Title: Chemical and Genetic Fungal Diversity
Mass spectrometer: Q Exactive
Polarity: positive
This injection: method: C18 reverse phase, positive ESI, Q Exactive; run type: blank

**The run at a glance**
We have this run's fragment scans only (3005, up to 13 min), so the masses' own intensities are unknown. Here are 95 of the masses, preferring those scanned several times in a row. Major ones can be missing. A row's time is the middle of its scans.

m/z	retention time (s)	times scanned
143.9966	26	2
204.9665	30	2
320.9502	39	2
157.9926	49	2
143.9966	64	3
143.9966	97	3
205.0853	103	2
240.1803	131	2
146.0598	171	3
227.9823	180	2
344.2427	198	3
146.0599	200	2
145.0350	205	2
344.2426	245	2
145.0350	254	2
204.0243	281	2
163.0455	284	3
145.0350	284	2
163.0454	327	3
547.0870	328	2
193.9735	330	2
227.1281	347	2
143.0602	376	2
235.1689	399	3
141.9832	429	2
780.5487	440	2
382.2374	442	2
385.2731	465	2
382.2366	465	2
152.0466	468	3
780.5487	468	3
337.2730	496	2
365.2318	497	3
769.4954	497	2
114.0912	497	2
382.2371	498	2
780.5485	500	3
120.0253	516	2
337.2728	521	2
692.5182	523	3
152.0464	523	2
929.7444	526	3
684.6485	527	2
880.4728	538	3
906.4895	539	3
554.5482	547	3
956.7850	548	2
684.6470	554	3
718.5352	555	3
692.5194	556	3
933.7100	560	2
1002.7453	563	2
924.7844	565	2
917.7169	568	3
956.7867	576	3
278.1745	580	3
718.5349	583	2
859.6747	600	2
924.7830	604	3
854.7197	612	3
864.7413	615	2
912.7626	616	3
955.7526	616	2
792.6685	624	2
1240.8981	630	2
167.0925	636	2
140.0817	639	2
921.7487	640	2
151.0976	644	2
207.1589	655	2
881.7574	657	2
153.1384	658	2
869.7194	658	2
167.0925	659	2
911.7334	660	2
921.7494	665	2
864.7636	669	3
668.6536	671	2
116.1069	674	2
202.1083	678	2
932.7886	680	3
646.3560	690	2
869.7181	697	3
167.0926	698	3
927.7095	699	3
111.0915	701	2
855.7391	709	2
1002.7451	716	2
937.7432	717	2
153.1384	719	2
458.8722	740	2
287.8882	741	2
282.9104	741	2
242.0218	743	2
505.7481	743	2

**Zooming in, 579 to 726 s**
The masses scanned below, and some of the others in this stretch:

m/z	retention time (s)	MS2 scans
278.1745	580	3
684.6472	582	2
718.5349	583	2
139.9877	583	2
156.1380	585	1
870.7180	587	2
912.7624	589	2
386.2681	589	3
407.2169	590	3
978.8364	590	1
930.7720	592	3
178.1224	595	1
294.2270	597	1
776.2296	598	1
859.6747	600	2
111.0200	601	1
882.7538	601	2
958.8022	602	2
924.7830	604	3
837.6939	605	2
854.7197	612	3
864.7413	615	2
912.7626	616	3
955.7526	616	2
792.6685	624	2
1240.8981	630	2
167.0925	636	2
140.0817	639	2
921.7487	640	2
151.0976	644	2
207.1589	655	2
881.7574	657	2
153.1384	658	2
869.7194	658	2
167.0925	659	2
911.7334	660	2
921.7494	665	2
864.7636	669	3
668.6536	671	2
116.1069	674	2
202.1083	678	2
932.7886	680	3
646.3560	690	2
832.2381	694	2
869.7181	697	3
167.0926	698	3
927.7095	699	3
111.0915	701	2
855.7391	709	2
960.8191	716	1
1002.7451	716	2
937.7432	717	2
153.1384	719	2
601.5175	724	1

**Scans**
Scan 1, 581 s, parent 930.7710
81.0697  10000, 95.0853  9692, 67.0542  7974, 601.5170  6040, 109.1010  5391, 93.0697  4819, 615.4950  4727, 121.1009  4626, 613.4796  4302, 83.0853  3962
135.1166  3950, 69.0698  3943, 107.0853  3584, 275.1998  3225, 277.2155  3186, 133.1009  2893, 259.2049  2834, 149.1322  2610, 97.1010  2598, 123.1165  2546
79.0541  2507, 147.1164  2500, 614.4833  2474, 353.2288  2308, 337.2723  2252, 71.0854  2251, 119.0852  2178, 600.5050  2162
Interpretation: Likely formula C57H100O8 ([M+NH4]+, ion C57H104NO8+). (p = 0.87).
Assigned peaks: 67.0542: C5H7+; 69.0698: C5H9+; 71.0854: C5H11+; 79.0541: C6H7+; 81.0697: C6H9+; 83.0853: C6H11+; 93.0697: C7H9+; 95.0853: C7H11+; 97.1010: C7H13+; 107.0853: C8H11+; 109.1010: C8H13+; 119.0852: C9H11+; 121.1009: C9H13+; 123.1165: C9H15+; 133.1009: C10H13+; 135.1166: C10H15+; 147.1164: C11H15+; 149.1322: C11H17+; 259.2049: C18H27O+; 275.1998: C18H27O2+; 277.2155: C18H29O2+; 337.2723: C21H37O3+; 601.5170: C39H69O4+; 613.4796: C39H65O5+

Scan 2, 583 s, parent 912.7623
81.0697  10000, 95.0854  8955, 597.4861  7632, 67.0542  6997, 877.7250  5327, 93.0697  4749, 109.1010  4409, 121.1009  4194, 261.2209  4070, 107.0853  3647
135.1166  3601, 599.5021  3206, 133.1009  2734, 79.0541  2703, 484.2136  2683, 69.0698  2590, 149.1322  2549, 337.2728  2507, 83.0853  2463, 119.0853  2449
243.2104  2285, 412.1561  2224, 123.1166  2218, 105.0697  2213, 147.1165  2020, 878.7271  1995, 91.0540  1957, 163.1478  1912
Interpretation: Tentative composition C57H102NO7+.
Assigned peaks: 67.0542: C5H7+; 69.0698: C5H9+; 79.0541: C6H7+; 81.0697: C6H9+; 83.0853: C6H11+; 91.0540: C7H7+; 93.0697: C7H9+; 95.0854: C7H11+; 105.0697: C8H9+; 107.0853: C8H11+; 109.1010: C8H13+; 119.0853: C9H11+; 121.1009: C9H13+; 123.1166: C9H15+; 133.1009: C10H13+; 135.1166: C10H15+; 147.1165: C11H15+; 149.1322: C11H17+; 163.1478: C12H19+; 243.2104: C18H27+; 261.2209: C18H29O+; 337.2728: C21H37O3+; 597.4861: C39H65O4+; 599.5021: C39H67O4+; 877.7250: C57H97O6+ loss of H2O + NH3

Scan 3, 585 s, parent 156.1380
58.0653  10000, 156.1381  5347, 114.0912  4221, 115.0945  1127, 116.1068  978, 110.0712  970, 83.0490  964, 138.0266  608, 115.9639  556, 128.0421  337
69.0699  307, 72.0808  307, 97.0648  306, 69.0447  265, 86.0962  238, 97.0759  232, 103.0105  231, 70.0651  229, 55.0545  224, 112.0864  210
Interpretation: [M+H]+ of C9H17NO; best candidate, uncertain: Triacetonamine, CC1(C)CC(=O)CC(C)(C)N1. (p = 0.57).
Candidates for C9H17NO [M+H]+, with the chance of each: Triacetonamine, CC1(C)CC(=O)CC(C)(C)N1, p=0.57; not listed, p=0.43
Assigned peaks: 58.0653: C3H8N+ loss of C6H10O; 83.0490: C5H7O+ loss of C4H11N; 114.0912: C6H12NO+ loss of C3H6; 116.1068: C6H14NO+ loss of C3H4; 156.1381: precursor

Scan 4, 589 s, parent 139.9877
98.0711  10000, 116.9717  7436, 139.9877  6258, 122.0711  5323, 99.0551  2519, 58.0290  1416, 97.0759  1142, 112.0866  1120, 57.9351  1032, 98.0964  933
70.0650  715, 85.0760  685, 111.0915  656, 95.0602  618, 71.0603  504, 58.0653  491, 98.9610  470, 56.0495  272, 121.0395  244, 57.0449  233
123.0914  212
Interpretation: Formula: undetermined. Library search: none.

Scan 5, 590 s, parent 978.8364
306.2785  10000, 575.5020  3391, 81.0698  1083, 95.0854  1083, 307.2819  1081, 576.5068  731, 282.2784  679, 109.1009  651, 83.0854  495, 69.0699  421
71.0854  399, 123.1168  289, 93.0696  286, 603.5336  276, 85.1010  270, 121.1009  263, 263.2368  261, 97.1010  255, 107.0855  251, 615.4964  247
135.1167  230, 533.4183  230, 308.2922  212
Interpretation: Fragments with one fitting formula: 109.1009 C8H13+, 95.0854 C7H11+, 81.0698 C6H9+. Formula: undetermined. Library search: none.

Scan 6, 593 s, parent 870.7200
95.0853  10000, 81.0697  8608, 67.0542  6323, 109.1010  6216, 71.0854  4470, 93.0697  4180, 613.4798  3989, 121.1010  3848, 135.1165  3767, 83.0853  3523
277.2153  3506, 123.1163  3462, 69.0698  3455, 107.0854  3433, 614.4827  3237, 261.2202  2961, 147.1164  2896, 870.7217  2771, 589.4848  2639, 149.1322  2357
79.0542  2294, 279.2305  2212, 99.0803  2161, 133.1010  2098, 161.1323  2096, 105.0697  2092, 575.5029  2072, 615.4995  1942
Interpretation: Tentative composition C54H96NO7+.
Assigned peaks: 67.0542: C5H7+; 69.0698: C5H9+; 71.0854: C5H11+; 79.0542: C6H7+; 81.0697: C6H9+; 83.0853: C6H11+; 93.0697: C7H9+; 95.0853: C7H11+; 99.0803: C6H11O+; 105.0697: C8H9+; 107.0854: C8H11+; 109.1010: C8H13+; 121.1010: C9H13+; 123.1163: C9H15+; 133.1010: C10H13+; 135.1165: C10H15+; 147.1164: C11H15+; 149.1322: C11H17+; 161.1323: C12H17+; 261.2202: C18H29O+; 277.2153: C18H29O2+; 279.2305: C18H31O2+; 575.5029: C37H67O4+; 613.4798: C39H65O5+; 615.4995: C39H67O5+; 870.7217: precursor

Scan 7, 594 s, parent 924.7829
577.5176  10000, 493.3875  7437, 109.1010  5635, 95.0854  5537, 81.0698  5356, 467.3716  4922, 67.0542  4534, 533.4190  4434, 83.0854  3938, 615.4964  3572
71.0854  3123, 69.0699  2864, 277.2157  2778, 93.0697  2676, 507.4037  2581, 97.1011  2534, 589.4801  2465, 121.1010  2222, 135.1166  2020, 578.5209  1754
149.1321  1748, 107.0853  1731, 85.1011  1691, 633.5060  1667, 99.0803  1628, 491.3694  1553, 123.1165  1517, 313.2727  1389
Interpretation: Fragments with one fitting formula: 149.1321 C11H17+, 135.1166 C10H15+, 123.1165 C9H15+, 121.1010 C9H13+, 109.1010 C8H13+, 107.0853 C8H11+, 99.0803 C6H11O+, 97.1011 C7H13+, 95.0854 C7H11+, 93.0697 C7H9+, 85.1011 C6H13+, 83.0854 C6H11+, 81.0698 C6H9+, 71.0854 C5H11+, 69.0699 C5H9+, 67.0542 C5H7+. Formula: undetermined. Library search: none.

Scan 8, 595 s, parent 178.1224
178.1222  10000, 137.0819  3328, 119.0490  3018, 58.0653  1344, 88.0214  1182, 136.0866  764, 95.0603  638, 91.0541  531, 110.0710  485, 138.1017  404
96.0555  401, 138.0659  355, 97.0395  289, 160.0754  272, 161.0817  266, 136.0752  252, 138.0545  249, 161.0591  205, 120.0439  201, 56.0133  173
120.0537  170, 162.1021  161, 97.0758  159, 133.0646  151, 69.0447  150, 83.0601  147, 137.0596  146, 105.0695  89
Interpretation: Likely formula C11H16NO ([M]+, ion C11H16NO+).

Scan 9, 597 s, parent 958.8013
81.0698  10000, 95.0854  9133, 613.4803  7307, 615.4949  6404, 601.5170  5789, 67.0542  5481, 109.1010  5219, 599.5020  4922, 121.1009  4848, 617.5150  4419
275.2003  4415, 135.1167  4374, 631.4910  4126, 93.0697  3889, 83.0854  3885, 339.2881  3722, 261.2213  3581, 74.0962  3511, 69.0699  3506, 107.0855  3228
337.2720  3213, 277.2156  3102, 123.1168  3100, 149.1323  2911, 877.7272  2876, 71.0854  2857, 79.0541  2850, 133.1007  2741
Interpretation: Fragments with one fitting formula: 149.1323 C11H17+, 135.1167 C10H15+, 133.1007 C10H13+, 123.1168 C9H15+, 121.1009 C9H13+, 109.1010 C8H13+, 107.0855 C8H11+, 95.0854 C7H11+, 93.0697 C7H9+, 83.0854 C6H11+, 81.0698 C6H9+, 79.0541 C6H7+, 74.0962 C4H12N+, 71.0854 C5H11+, 69.0699 C5H9+, 67.0542 C5H7+. Formula: undetermined. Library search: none.

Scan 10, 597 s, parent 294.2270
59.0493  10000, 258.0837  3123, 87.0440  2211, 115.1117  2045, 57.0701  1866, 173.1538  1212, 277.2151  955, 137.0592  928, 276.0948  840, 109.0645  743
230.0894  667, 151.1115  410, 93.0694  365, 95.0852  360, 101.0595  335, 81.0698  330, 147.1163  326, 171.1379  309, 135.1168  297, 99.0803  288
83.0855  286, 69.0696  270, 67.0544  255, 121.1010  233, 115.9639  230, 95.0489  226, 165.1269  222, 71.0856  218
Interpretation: Likely formula C14H28O5 ([M+NH4]+, ion C14H32NO5+). (p = 0.81).
Assigned peaks: 57.0701: C4H9+; 59.0493: C3H7O+; 87.0440: C4H7O2+; 109.0645: C7H9O+; 115.1117: C7H15O+; 137.0592: C8H9O2+; 151.1115: C10H15O+; 173.1538: C10H21O2+

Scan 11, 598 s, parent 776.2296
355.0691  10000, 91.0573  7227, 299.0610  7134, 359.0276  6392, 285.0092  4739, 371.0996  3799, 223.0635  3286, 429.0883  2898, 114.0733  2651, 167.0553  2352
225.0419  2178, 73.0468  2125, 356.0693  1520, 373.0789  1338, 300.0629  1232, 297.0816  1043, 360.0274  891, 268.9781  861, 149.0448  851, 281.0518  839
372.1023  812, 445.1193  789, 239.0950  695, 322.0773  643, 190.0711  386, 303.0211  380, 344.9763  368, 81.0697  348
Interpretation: Reads as siloxane background ion. (p = 0.95)

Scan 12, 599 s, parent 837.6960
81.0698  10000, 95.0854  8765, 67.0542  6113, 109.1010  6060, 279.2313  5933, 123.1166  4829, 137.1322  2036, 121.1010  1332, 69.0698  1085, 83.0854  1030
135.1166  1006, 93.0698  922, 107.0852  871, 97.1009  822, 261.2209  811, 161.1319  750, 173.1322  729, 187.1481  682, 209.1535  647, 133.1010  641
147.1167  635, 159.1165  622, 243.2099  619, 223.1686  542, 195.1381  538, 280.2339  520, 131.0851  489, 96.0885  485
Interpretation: Fragments with one fitting formula: 173.1322 C13H17+, 161.1319 C12H17+, 159.1165 C12H15+, 147.1167 C11H15+, 137.1322 C10H17+, 135.1166 C10H15+, 133.1010 C10H13+, 123.1166 C9H15+, 121.1010 C9H13+, 109.1010 C8H13+, 107.0852 C8H11+, 97.1009 C7H13+, 95.0854 C7H11+, 93.0698 C7H9+, 83.0854 C6H11+, 81.0698 C6H9+, 69.0698 C5H9+, 67.0542 C5H7+. Formula: undetermined. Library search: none.

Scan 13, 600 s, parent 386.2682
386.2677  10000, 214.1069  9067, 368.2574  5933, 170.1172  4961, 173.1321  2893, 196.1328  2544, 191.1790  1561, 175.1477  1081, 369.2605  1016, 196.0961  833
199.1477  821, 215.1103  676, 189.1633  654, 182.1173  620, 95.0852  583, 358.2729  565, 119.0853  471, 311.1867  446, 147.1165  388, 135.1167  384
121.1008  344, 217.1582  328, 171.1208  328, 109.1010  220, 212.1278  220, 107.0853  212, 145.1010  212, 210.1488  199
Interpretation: Likely formula C24H35NO3 ([M+H]+, ion C24H36NO3+). (p = 0.92).
Assigned peaks: 95.0852: C7H11+; 119.0853: C9H11+; 135.1167: C10H15+; 147.1165: C11H15+; 170.1172: C9H16NO2+; 173.1321: C13H17+; 175.1477: C13H19+; 182.1173: C10H16NO2+; 189.1633: C14H21+; 191.1790: C14H23+; 196.0961: C10H14NO3+; 196.1328: C11H18NO2+; 199.1477: C15H19+; 358.2729: C23H36NO2+ loss of CO; 368.2574: C24H34NO2+ loss of H2O; 386.2677: precursor

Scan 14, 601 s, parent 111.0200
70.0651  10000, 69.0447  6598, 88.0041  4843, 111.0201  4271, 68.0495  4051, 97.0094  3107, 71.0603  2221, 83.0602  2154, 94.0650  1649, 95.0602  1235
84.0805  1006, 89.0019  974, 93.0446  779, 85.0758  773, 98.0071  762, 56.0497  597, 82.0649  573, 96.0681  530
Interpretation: Formula: undetermined. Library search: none.

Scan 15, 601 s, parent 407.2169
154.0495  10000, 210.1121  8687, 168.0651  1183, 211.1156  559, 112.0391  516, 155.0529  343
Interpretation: Candidate ion formulas, none certain: C21H31N2O6+ 0.68. If C21H31N2O6+: assigned product ions: 210.1121 C11H16NO3+, 168.0651 C8H10NO3+, 154.0495 C7H8NO3+, 112.0391 C5H6NO2+. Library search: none.

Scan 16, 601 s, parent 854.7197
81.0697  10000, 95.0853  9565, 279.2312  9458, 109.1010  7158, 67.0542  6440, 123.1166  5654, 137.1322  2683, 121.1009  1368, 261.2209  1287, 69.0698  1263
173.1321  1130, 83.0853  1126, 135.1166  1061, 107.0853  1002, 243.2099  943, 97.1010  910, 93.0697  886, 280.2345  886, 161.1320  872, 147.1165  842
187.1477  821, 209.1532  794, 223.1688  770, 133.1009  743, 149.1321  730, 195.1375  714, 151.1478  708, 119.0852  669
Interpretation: Tentative composition C54H96NO6+. This scan alone may not settle the call. (p = 0.70).
Assigned peaks: 67.0542: C5H7+; 69.0698: C5H9+; 81.0697: C6H9+; 83.0853: C6H11+; 93.0697: C7H9+; 95.0853: C7H11+; 97.1010: C7H13+; 107.0853: C8H11+; 109.1010: C8H13+; 119.0852: C9H11+; 121.1009: C9H13+; 123.1166: C9H15+; 133.1009: C10H13+; 135.1166: C10H15+; 137.1322: C10H17+; 147.1165: C11H15+; 149.1321: C11H17+; 151.1478: C11H19+; 161.1320: C12H17+; 173.1321: C13H17+; 187.1477: C14H19+; 195.1375: C12H19O2+; 209.1532: C13H21O2+; 223.1688: C14H23O2+; 243.2099: C18H27+; 261.2209: C18H29O+; 279.2312: C18H31O2+

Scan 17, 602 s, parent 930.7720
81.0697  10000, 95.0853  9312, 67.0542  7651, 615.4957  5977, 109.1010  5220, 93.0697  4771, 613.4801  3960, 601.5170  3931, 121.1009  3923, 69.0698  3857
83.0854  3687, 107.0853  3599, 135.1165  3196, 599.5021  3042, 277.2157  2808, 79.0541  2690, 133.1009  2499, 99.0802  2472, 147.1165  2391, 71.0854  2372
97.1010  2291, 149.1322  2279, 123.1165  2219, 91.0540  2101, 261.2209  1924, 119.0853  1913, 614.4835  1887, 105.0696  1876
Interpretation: Likely formula C57H100O8 ([M+NH4]+, ion C57H104NO8+). (p = 0.87).
Assigned peaks: 67.0542: C5H7+; 69.0698: C5H9+; 71.0854: C5H11+; 79.0541: C6H7+; 81.0697: C6H9+; 83.0854: C6H11+; 91.0540: C7H7+; 93.0697: C7H9+; 95.0853: C7H11+; 97.1010: C7H13+; 99.0802: C6H11O+; 105.0696: C8H9+; 107.0853: C8H11+; 109.1010: C8H13+; 119.0853: C9H11+; 121.1009: C9H13+; 123.1165: C9H15+; 133.1009: C10H13+; 135.1165: C10H15+; 147.1165: C11H15+; 149.1322: C11H17+; 261.2209: C18H29O+; 277.2157: C18H29O2+; 599.5021: C39H67O4+; 601.5170: C39H69O4+; 613.4801: C39H65O5+; 615.4957: C39H67O5+

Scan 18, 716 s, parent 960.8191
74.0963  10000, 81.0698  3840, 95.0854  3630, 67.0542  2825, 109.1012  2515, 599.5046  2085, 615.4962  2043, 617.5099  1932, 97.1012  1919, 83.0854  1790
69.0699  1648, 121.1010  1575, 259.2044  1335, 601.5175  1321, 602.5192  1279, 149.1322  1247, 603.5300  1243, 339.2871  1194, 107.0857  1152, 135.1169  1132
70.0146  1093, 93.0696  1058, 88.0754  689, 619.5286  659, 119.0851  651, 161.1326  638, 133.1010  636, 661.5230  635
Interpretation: Tentative composition C59H110NO8+. This ion alone may not settle the call. (p = 0.52).
Assigned peaks: 67.0542: C5H7+; 69.0699: C5H9+; 74.0963: C4H12N+; 81.0698: C6H9+; 83.0854: C6H11+; 88.0754: C4H10NO+; 93.0696: C7H9+; 95.0854: C7H11+; 97.1012: C7H13+; 107.0857: C8H11+; 109.1012: C8H13+; 119.0851: C9H11+; 121.1010: C9H13+; 133.1010: C10H13+; 135.1169: C10H15+; 149.1322: C11H17+; 161.1326: C12H17+; 259.2044: C18H27O+; 601.5175: C39H69O4+; 615.4962: C39H67O5+; 619.5286: C39H71O5+

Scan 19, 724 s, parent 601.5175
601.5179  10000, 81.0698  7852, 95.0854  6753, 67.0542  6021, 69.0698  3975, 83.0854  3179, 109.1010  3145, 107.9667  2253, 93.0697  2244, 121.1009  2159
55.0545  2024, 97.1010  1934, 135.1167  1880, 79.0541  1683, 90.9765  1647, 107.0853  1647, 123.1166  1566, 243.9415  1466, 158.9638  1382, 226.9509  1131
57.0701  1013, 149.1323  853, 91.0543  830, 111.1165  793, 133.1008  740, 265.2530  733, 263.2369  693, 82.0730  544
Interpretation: Likely formula C39H70O5 ([M+H-H2O]+, ion C39H69O4+). (p = 0.89). Likely class: Glycerolipids.
Assigned peaks: 55.0545: C4H7+; 57.0701: C4H9+; 67.0542: C5H7+; 69.0698: C5H9+; 79.0541: C6H7+; 81.0698: C6H9+; 83.0854: C6H11+; 91.0543: C7H7+; 93.0697: C7H9+; 95.0854: C7H11+; 97.1010: C7H13+; 107.0853: C8H11+; 109.1010: C8H13+; 111.1165: C8H15+; 121.1009: C9H13+; 123.1166: C9H15+; 133.1008: C10H13+; 135.1167: C10H15+; 149.1323: C11H17+; 263.2369: C18H31O+; 265.2530: C18H33O+; 601.5179: precursor

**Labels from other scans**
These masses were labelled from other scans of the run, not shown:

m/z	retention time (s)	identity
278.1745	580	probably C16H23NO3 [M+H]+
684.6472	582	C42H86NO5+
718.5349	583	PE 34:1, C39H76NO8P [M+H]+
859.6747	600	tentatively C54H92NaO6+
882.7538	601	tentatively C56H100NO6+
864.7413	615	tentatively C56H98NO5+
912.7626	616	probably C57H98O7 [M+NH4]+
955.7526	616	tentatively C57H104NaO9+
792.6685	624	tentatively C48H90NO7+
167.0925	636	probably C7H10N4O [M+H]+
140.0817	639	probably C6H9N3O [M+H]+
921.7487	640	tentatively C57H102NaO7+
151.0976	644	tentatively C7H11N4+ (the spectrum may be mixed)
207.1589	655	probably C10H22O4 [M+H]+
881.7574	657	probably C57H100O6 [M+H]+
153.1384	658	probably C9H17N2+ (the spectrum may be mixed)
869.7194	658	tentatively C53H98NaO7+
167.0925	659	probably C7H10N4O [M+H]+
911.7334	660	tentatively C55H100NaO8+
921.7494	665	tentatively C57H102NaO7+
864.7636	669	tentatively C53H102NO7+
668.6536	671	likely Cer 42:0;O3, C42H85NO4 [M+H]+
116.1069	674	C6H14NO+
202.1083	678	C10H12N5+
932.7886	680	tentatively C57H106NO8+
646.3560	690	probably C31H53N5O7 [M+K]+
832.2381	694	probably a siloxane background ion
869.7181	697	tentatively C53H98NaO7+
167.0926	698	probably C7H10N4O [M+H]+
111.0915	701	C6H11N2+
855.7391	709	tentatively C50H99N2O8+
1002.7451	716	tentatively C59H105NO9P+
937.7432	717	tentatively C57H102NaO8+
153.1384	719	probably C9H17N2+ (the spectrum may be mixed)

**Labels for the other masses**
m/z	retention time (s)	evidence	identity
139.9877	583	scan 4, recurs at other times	unlabelled (perhaps background, or a peak's tail)
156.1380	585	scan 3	tentatively Triacetonamine, C9H17NO [M+H]+, usually a lab contaminant
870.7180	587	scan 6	tentatively C54H96NO7+
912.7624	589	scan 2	tentatively C57H102NO7+
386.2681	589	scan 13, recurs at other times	probably C24H35NO3 [M+H]+ (perhaps background, or a peak's tail)
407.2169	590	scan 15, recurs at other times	unlabelled (perhaps background, or a peak's tail)
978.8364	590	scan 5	unlabelled
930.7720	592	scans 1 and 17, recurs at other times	probably C57H100O8 [M+NH4]+ (perhaps background, or a peak's tail)
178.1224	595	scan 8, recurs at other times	probably C11H16NO [M]+ (perhaps background, or a peak's tail)
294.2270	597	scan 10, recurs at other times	probably C14H28O5 [M+NH4]+ (perhaps background, or a peak's tail)
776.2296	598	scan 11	probably a siloxane background ion
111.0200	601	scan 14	unlabelled
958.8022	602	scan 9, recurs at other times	unlabelled (perhaps background, or a peak's tail)
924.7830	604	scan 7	unlabelled
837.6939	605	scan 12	unlabelled
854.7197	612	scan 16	tentatively C54H96NO6+
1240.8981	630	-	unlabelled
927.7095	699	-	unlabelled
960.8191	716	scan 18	tentatively C59H110NO8+
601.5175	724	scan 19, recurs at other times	probably C39H70O5 [M+H-H2O]+ (perhaps background, or a peak's tail)